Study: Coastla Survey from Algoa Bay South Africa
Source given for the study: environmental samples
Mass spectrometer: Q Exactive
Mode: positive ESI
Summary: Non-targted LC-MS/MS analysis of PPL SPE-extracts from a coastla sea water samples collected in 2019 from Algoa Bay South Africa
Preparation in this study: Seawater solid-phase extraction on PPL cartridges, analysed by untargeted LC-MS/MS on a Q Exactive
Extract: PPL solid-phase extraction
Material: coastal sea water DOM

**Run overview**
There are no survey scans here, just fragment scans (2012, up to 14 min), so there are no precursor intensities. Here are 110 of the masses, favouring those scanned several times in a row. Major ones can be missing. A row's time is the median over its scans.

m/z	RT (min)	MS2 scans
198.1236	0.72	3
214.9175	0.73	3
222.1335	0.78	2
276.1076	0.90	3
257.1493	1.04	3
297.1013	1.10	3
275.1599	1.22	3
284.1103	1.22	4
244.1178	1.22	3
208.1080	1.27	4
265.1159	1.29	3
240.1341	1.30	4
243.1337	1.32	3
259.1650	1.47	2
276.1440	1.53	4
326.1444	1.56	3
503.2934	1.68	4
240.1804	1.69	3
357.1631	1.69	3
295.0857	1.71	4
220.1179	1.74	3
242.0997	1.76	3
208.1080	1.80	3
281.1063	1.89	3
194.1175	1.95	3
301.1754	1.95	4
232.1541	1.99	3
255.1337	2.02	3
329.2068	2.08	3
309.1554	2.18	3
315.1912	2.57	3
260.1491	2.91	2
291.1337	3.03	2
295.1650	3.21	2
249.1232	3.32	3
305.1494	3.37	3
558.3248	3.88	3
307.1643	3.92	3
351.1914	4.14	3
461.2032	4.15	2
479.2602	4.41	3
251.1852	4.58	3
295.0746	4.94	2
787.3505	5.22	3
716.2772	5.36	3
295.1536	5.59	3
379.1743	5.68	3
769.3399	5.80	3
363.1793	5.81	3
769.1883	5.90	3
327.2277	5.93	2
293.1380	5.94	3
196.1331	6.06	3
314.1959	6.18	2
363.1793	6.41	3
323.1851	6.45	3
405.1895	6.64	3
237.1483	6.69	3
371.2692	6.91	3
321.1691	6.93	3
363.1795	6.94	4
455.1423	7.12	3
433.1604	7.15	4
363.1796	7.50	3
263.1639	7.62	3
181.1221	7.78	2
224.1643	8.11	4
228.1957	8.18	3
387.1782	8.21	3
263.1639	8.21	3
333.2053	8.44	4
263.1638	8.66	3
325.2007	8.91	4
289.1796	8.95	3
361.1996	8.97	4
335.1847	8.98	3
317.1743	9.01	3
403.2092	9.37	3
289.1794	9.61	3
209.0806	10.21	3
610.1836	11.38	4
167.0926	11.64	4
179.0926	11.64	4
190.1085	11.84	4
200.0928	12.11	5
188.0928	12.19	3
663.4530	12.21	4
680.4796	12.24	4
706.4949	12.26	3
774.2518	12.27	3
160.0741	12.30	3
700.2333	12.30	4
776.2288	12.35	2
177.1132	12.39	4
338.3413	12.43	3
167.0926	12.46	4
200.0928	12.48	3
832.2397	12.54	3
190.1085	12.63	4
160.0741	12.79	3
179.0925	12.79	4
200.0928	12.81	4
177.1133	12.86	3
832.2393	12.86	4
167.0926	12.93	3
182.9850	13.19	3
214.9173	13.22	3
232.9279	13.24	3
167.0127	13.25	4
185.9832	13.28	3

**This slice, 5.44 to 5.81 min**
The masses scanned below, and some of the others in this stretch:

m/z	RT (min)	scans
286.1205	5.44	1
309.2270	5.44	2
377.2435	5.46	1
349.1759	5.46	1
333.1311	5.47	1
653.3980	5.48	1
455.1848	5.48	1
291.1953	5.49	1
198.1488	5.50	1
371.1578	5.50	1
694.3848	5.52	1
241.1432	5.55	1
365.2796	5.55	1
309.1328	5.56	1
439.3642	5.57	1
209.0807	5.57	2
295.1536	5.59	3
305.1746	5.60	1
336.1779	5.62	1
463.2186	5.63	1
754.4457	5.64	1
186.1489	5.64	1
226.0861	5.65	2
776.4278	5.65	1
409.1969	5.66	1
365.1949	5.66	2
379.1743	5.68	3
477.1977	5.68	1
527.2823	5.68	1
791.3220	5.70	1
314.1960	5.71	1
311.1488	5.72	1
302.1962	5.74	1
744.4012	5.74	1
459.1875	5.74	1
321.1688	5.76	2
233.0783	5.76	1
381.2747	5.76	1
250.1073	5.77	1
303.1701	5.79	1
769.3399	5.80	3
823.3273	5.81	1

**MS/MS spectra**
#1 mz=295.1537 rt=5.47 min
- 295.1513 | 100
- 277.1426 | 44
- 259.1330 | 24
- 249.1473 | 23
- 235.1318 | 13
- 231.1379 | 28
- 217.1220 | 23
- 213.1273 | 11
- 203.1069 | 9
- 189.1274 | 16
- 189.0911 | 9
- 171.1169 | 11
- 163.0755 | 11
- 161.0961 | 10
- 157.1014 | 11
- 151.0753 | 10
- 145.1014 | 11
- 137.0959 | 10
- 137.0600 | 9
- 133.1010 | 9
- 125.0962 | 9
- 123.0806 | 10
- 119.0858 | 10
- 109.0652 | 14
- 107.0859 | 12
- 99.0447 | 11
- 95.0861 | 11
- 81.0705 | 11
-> Losses from the precursor: 2 H2O to 259.1330, CH2O2 + H2O to 231.1379, C6H10O5 to 133.1010. Small ions: 171.1169 C13H15+, 157.1014 C12H13+, 145.1014 C11H13+, 137.0959 C9H13O+, 133.1010 C10H13+, 125.0962 C8H13O+, 123.0806 C8H11O+, 119.0858 C9H11+, 109.0652 C7H9O+, 107.0859 C8H11+, 99.0447 C5H7O2+, 95.0861 C7H11+, 81.0705 C6H9+.

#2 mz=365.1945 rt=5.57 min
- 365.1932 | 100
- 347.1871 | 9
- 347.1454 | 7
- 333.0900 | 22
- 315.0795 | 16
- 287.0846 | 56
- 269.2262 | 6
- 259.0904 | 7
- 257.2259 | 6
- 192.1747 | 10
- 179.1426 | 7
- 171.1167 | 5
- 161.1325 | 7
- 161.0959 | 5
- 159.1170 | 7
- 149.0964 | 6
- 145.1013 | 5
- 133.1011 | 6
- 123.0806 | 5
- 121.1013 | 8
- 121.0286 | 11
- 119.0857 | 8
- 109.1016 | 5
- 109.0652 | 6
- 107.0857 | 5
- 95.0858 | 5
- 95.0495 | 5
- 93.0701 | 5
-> Small ions: 171.1167 C13H15+, 161.1325 C12H17+, 159.1170 C12H15+, 149.0964 C10H13O+, 145.1013 C11H13+, 133.1011 C10H13+, 123.0806 C8H11O+, 121.1013 C9H13+, 119.0857 C9H11+, 109.1016 C8H13+, 109.0652 C7H9O+, 107.0857 C8H11+, 95.0858 C7H11+, 95.0495 C6H7O+, 93.0701 C7H9+.

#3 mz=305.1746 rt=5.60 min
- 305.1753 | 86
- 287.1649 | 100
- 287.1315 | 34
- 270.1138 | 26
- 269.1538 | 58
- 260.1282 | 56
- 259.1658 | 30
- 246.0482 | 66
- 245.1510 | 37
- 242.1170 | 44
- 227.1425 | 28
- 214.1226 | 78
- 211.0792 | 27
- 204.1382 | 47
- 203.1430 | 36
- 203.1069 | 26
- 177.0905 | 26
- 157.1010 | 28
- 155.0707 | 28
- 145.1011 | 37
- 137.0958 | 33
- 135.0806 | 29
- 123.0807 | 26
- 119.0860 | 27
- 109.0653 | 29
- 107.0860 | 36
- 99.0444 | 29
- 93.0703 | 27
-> Composition C18H25O4+; not identified further. Confidence 0.98.
Peaks:
305.1753: C18H25O4+ (precursor)
287.1649: C18H23O3+
269.1538: C18H21O2+
203.1430: C14H19O+
203.1069: C13H15O2+
177.0905: C11H13O2+
157.1010: C12H13+
155.0707: C8H11O3+
145.1011: C11H13+
137.0958: C9H13O+
135.0806: C9H11O+
123.0807: C8H11O+
119.0860: C9H11+
109.0653: C7H9O+
107.0860: C8H11+
99.0444: C5H7O2+
93.0703: C7H9+

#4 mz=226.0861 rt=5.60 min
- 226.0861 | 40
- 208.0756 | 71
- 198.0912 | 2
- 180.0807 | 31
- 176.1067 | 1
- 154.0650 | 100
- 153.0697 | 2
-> Composition C14H12NO2+; not identified further. Confidence 1.00.
Peaks:
226.0861: C14H12NO2+ (precursor)
208.0756: C14H10NO+
180.0807: C13H10N+
154.0650: C11H8N+

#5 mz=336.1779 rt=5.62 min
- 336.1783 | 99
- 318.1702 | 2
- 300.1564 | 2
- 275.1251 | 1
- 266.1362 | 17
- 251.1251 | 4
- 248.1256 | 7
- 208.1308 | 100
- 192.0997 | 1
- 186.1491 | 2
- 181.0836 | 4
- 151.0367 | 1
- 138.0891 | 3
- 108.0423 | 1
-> Ion C16H27NNaO5+, likely [M+Na]+ of C16H27NO5; structure open. Confidence 0.93.
Peaks:
336.1783: C16H27NNaO5+ (precursor)
266.1362: C12H21NNaO4+
251.1251: C12H20NaO4+
248.1256: C12H19NNaO3+
208.1308: C10H19NNaO2+
181.0836: C8H14NaO3+

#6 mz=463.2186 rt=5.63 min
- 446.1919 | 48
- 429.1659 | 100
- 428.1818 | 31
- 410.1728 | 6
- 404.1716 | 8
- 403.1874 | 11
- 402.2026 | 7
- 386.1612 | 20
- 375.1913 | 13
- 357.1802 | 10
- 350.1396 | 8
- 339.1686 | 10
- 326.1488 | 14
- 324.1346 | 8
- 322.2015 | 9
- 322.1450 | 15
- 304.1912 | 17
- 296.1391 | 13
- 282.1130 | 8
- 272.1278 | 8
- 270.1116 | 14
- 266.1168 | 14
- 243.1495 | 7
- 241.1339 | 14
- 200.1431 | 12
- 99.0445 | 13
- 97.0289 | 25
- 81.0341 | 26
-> Formula candidates: C22H31N4O7+, score 0.72. If C22H31N4O7+: fragment formulas: 446.1919 C22H28N3O7+, 428.1818 C22H26N3O6+, 410.1728 C22H24N3O5+, 404.1716 C21H26NO7+, 403.1874 C21H27N2O6+, 402.2026 C21H28N3O5+, 386.1612 C21H24NO6+, 375.1913 C20H27N2O5+, 350.1396 C21H20NO4+, 322.2015 C18H28NO4+, 322.1450 C20H20NO3+, 304.1912 C18H26NO3+, 296.1391 C17H18N3O2+, 282.1130 C17H16NO3+, 272.1278 C16H18NO3+, 243.1495 C15H19N2O+, 241.1339 C15H17N2O+, 200.1431 C14H18N+, 99.0445 C5H7O2+, 97.0289 C5H5O2+, 81.0341 C5H5O+. Losses from the precursor: H2O + NH3 to 428.1818.

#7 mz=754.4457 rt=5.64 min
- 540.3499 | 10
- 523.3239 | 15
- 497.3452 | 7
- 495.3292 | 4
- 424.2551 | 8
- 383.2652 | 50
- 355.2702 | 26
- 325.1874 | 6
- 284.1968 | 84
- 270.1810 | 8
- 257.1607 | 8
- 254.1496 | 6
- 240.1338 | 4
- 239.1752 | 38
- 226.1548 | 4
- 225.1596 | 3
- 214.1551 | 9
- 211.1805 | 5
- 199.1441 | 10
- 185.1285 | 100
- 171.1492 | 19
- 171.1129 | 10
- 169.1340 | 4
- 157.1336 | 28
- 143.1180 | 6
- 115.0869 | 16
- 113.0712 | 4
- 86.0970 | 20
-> Small ions: 171.1492 C9H19N2O+, 171.1129 C8H15N2O2+, 157.1336 C8H17N2O+, 143.1180 C7H15N2O+, 115.0869 C5H11N2O+, 86.0970 C5H12N+. Possible markers: 86.0970 (leucine or isoleucine immonium).

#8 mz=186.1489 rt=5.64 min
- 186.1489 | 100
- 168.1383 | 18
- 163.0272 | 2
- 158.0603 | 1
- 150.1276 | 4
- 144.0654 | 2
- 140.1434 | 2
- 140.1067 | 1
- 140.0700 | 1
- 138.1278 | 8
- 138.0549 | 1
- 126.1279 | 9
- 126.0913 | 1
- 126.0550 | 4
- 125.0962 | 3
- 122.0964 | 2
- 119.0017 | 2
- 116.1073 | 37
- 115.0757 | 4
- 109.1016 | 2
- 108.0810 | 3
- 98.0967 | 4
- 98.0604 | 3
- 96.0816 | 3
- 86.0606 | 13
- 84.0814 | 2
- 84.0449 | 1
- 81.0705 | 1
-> Composition C10H20NO2+; not identified further. Confidence 1.00.
Peaks:
186.1489: C10H20NO2+ (precursor)
168.1383: C10H18NO+
150.1276: C10H16N+
140.1434: C9H18N+
138.1278: C9H16N+
126.1279: C8H16N+
125.0962: C8H13O+
122.0964: C8H12N+
116.1073: C6H14NO+
115.0757: C6H11O2+
109.1016: C8H13+
108.0810: C7H10N+
98.0967: C6H12N+
98.0604: C5H8NO+
96.0816: C6H10N+
86.0606: C4H8NO+
84.0814: C5H10N+

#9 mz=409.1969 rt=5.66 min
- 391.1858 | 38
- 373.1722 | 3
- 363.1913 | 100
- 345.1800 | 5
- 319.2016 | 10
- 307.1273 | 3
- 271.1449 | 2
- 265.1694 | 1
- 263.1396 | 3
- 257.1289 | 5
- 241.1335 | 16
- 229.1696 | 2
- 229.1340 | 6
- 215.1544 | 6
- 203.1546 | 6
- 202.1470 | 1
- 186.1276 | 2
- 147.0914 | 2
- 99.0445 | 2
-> Ion C20H29N2O7+, likely [M+H]+ of C20H28N2O7; structure open. Confidence 0.90.
Peaks:
363.1913: C19H27N2O5+
319.2016: C18H27N2O3+
257.1289: C15H17N2O2+
241.1335: C15H17N2O+
229.1340: C14H17N2O+
215.1544: C14H19N2+
203.1546: C13H19N2+

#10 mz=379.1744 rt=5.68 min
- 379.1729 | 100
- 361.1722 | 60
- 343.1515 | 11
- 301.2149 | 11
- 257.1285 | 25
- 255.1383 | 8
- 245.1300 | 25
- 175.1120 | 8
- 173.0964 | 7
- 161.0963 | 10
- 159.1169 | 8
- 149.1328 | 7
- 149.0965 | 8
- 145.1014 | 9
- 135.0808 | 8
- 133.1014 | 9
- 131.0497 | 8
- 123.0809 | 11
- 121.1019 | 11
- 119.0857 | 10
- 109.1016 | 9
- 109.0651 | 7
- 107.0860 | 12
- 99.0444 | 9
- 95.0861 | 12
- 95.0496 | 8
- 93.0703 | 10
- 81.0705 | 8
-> Small ions: 159.1169 C12H15+, 149.1328 C11H17+, 149.0965 C10H13O+, 145.1014 C11H13+, 135.0808 C9H11O+, 133.1014 C10H13+, 123.0809 C8H11O+, 121.1019 C9H13+, 119.0857 C9H11+, 109.1016 C8H13+, 109.0651 C7H9O+, 107.0860 C8H11+, 99.0444 C5H7O2+, 95.0861 C7H11+, 95.0496 C6H7O+, 93.0703 C7H9+, 81.0705 C6H9+.

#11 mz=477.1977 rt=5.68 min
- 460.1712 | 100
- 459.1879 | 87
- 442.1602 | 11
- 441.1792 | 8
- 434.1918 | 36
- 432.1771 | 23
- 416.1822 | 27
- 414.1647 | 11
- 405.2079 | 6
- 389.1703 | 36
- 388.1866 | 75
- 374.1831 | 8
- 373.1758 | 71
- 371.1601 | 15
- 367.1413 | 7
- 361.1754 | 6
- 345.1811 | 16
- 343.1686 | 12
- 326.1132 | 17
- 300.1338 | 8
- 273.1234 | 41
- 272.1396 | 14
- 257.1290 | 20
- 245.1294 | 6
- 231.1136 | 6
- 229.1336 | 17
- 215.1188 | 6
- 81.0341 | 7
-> Ion formula probably C22H29N4O8+. Confidence 0.60.
Peaks:
460.1712: C22H26N3O8+
459.1879: C22H27N4O7+
441.1792: C22H25N4O6+
434.1918: C21H28N3O7+
432.1771: C21H26N3O7+
416.1822: C21H26N3O6+
389.1703: C20H25N2O6+
388.1866: C20H26N3O5+
373.1758: C20H25N2O5+
371.1601: C20H23N2O5+
367.1413: C19H19N4O4+
361.1754: C19H25N2O5+
345.1811: C19H25N2O4+
326.1132: C17H16N3O4+
273.1234: C15H17N2O3+
272.1396: C15H18N3O2+
257.1290: C15H17N2O2+
245.1294: C14H17N2O2+
231.1136: C13H15N2O2+
229.1336: C14H17N2O+
215.1188: C13H15N2O+
81.0341: C5H5O+

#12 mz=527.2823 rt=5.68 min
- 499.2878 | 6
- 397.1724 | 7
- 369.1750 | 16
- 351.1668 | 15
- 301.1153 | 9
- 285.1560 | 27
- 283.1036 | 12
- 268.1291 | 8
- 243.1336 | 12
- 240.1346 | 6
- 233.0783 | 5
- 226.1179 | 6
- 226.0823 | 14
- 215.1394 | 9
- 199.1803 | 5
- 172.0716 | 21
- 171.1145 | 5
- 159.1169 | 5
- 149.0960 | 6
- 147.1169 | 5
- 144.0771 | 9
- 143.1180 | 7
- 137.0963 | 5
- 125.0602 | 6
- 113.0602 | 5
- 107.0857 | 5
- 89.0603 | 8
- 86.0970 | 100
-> Formula candidates: C23H39N6O8+, score 0.18. Small ions: 172.0716 C6H10N3O3+, 159.1169 C12H15+, 149.0960 C10H13O+, 147.1169 C11H15+, 144.0771 C5H10N3O2+, 143.1180 C7H15N2O+, 137.0963 C9H13O+, 125.0602 C7H9O2+, 113.0602 C6H9O2+, 107.0857 C8H11+, 89.0603 C4H9O2+, 86.0970 C5H12N+. Possible markers: 86.0970 (leucine or isoleucine immonium).

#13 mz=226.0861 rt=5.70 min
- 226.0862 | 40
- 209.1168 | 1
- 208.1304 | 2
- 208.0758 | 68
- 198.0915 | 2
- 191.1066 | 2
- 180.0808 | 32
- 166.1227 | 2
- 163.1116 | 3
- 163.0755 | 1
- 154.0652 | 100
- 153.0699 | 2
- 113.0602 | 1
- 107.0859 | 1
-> Composition C14H12NO2+; not identified further. Confidence 1.00.
Peaks:
226.0862: C14H12NO2+ (precursor)
208.0758: C14H10NO+
180.0808: C13H10N+
154.0652: C11H8N+

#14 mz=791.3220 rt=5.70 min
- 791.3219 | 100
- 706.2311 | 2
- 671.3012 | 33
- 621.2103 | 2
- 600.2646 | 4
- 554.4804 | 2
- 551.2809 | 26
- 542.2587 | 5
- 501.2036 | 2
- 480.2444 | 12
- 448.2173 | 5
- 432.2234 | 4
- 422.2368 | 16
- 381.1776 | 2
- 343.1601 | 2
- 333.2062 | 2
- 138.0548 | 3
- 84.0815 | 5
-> Small ions: 138.0548 C7H8NO2+, 84.0815 C5H10N+.

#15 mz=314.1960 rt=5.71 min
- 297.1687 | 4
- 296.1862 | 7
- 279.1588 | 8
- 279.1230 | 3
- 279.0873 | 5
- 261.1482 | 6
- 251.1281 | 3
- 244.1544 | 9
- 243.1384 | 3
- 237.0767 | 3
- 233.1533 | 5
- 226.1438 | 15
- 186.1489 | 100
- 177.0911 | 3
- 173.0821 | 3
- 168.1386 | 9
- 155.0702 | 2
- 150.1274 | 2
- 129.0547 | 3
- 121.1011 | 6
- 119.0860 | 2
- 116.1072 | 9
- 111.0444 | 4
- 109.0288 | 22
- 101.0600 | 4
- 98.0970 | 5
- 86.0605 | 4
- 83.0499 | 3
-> Composition C16H28NO5+; not identified further. Confidence 0.93.
Peaks:
296.1862: C16H26NO4+
279.1588: C16H23O4+
261.1482: C16H21O3+
244.1544: C12H22NO4+
233.1533: C15H21O2+
226.1438: C12H20NO3+
186.1489: C10H20NO2+
168.1386: C10H18NO+
121.1011: C9H13+
116.1072: C6H14NO+
109.0288: C6H5O2+
98.0970: C6H12N+
86.0605: C4H8NO+

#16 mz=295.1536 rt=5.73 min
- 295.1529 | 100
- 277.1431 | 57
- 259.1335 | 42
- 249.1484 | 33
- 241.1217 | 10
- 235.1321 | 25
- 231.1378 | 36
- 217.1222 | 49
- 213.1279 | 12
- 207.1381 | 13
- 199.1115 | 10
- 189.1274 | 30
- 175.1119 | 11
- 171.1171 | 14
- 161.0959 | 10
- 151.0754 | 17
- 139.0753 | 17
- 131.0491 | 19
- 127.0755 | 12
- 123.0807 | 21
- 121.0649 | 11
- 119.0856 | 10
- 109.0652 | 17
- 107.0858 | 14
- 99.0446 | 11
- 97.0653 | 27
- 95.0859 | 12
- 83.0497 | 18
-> Losses from the precursor: H2O to 277.1431, 2 H2O to 259.1335, CH2O2 to 249.1484, CH2O2 + H2O to 231.1378. Small ions: 171.1171 C13H15+, 127.0755 C7H11O2+, 123.0807 C8H11O+, 121.0649 C8H9O+, 119.0856 C9H11+, 109.0652 C7H9O+, 107.0858 C8H11+, 99.0446 C5H7O2+, 97.0653 C6H9O+, 95.0859 C7H11+, 83.0497 C5H7O+.

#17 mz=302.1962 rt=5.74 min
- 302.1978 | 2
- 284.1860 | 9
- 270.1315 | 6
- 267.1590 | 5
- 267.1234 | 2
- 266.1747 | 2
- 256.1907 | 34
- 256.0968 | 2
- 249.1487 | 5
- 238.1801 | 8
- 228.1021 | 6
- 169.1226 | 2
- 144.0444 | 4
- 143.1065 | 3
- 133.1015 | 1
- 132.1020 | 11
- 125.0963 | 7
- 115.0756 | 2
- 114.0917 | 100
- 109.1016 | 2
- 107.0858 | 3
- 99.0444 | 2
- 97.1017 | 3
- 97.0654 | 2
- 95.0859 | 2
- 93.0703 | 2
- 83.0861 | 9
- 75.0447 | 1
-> Ion C15H28NO5+, likely [M+H]+ of C15H27NO5; structure open. Confidence 0.95.
Peaks:
302.1978: C15H28NO5+ (precursor)
284.1860: C15H26NO4+
267.1590: C15H23O4+
256.1907: C14H26NO3+
249.1487: C15H21O3+
238.1801: C14H24NO2+
144.0444: C9H6NO+
132.1020: C6H14NO2+
125.0963: C8H13O+
114.0917: C6H12NO+
83.0861: C6H11+
Candidates for C15H27NO5 [M+H]+, with the chance of each:
O=C(O)CCCCCCCC(=O)NCCCCCC(=O)O (in silico): 13%
not listed: 87%

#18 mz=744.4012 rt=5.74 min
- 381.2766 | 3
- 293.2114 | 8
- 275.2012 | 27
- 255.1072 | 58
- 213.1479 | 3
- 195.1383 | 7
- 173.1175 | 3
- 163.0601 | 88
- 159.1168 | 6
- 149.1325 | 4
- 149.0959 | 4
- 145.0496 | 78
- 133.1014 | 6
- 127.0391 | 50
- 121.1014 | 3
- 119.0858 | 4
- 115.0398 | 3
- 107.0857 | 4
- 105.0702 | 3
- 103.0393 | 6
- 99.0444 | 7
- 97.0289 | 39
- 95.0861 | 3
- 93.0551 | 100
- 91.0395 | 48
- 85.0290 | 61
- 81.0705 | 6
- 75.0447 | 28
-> Small ions: 159.1168 C12H15+, 133.1014 C10H13+, 127.0391 C6H7O3+, 103.0393 C4H7O3+, 99.0444 C5H7O2+, 97.0289 C5H5O2+, 93.0551 C3H9O3+, 91.0395 C3H7O3+, 85.0290 C4H5O2+, 81.0705 C6H9+, 75.0447 C3H7O2+.

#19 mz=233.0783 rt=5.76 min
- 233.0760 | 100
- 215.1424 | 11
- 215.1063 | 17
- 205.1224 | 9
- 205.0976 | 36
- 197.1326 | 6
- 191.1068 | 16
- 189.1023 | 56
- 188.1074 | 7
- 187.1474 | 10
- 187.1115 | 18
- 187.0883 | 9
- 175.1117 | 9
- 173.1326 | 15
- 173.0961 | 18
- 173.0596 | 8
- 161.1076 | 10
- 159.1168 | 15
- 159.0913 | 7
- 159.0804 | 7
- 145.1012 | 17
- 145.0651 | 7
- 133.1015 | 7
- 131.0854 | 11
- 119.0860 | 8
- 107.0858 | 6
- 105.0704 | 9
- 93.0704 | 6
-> Small ions: 133.1015 C10H13+, 131.0854 C10H11+, 119.0860 C9H11+, 107.0858 C8H11+, 105.0704 C8H9+, 93.0704 C7H9+.

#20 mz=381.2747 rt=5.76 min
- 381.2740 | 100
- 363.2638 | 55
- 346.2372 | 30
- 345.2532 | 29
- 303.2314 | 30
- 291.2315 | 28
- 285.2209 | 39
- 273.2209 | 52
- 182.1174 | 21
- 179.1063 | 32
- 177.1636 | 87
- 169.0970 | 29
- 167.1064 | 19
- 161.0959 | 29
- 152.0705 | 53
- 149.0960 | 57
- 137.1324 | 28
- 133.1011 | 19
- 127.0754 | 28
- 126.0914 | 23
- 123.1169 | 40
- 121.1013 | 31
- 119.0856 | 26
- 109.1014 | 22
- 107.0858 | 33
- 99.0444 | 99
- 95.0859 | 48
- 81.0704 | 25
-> Ion formula probably C21H37N2O4+. Confidence 0.65.
Peaks:
381.2740: C21H37N2O4+ (precursor)
363.2638: C21H35N2O3+
346.2372: C21H32NO3+
345.2532: C21H33N2O2+
291.2315: C19H31O2+
273.2209: C19H29O+
182.1174: C10H16NO2+
179.1063: C11H15O2+
177.1636: C13H21+
169.0970: C8H13N2O2+
167.1064: C10H15O2+
161.0959: C11H13O+
152.0705: C8H10NO2+
149.0960: C10H13O+
137.1324: C10H17+
133.1011: C10H13+
127.0754: C7H11O2+
126.0914: C7H12NO+
123.1169: C9H15+
121.1013: C9H13+
119.0856: C9H11+
109.1014: C8H13+
107.0858: C8H11+
99.0444: C5H7O2+
95.0859: C7H11+
81.0704: C6H9+

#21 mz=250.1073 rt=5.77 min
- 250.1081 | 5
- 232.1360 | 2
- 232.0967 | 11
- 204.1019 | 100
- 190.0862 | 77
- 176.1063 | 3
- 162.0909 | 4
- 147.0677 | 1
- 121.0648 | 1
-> Ion C13H16NO4+, likely [M+H]+ of C13H15NO4; structure open. Confidence 0.73.
Peaks:
250.1081: C13H16NO4+ (precursor)
232.0967: C13H14NO3+
204.1019: C12H14NO2+
190.0862: C11H12NO2+
162.0909: C10H12NO+

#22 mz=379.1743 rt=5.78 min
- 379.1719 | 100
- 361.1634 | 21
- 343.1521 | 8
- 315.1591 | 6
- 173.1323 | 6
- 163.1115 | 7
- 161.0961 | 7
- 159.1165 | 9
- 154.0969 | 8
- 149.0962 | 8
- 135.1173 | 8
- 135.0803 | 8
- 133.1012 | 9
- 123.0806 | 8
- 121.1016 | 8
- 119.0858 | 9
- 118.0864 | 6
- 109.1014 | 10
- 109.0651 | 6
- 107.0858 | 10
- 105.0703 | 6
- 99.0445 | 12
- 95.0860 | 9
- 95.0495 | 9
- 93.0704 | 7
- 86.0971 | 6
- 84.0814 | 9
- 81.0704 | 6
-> Losses from the precursor: CH2O2 + H2O to 315.1591. Small ions: 173.1323 C13H17+, 149.0962 C10H13O+, 135.1173 C10H15+, 135.0803 C9H11O+, 133.1012 C10H13+, 123.0806 C8H11O+, 121.1016 C9H13+, 119.0858 C9H11+, 118.0864 C5H12NO2+, 109.1014 C8H13+, 109.0651 C7H9O+, 107.0858 C8H11+, 105.0703 C8H9+, 99.0445 C5H7O2+, 95.0860 C7H11+, 95.0495 C6H7O+, 93.0704 C7H9+, 86.0971 C5H12N+, 84.0814 C5H10N+, 81.0704 C6H9+. Possible markers: 86.0971 (leucine or isoleucine immonium), 84.0814 (lysine or pipecolate immonium).

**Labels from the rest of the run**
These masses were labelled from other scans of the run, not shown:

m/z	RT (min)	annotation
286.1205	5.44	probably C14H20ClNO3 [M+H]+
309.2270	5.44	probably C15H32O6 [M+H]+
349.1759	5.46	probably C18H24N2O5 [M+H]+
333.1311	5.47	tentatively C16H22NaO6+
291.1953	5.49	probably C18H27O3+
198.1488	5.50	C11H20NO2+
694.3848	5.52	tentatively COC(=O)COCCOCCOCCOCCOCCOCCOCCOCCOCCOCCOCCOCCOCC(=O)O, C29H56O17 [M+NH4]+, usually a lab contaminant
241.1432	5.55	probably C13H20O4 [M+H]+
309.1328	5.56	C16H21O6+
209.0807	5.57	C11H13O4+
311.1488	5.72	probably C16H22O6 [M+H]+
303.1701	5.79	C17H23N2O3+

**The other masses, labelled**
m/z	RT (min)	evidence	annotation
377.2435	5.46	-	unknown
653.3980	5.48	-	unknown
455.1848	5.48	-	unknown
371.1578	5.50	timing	probably [M+Na]+ of the molecule that gives 349.1759 (C18H24N2O5)
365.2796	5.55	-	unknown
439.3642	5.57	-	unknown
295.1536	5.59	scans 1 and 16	unknown
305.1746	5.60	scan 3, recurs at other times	C18H25O4+ (perhaps background, or a peak's tail)
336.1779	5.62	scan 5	probably C16H27NO5 [M+Na]+
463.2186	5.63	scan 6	unknown
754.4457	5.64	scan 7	unknown
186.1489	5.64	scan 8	C10H20NO2+
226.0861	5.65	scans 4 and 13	C14H12NO2+
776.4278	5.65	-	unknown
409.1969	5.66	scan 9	probably C20H28N2O7 [M+H]+
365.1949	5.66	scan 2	unknown
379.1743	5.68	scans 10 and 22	unknown
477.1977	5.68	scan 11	tentatively C22H29N4O8+
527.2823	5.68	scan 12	unknown
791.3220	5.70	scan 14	unknown
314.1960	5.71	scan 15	C16H28NO5+
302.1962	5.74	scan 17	probably C15H27NO5 [M+H]+
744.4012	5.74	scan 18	unknown
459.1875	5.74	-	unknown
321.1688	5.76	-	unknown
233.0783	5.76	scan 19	unknown
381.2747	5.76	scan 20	tentatively C21H37N2O4+
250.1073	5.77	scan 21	probably C13H15NO4 [M+H]+
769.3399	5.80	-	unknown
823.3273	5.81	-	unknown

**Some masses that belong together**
- At 5.46 min, 2 masses probably come from one molecule, C18H24N2O5: 349.1759 [M+H]+ and 371.1578 [M+Na]+.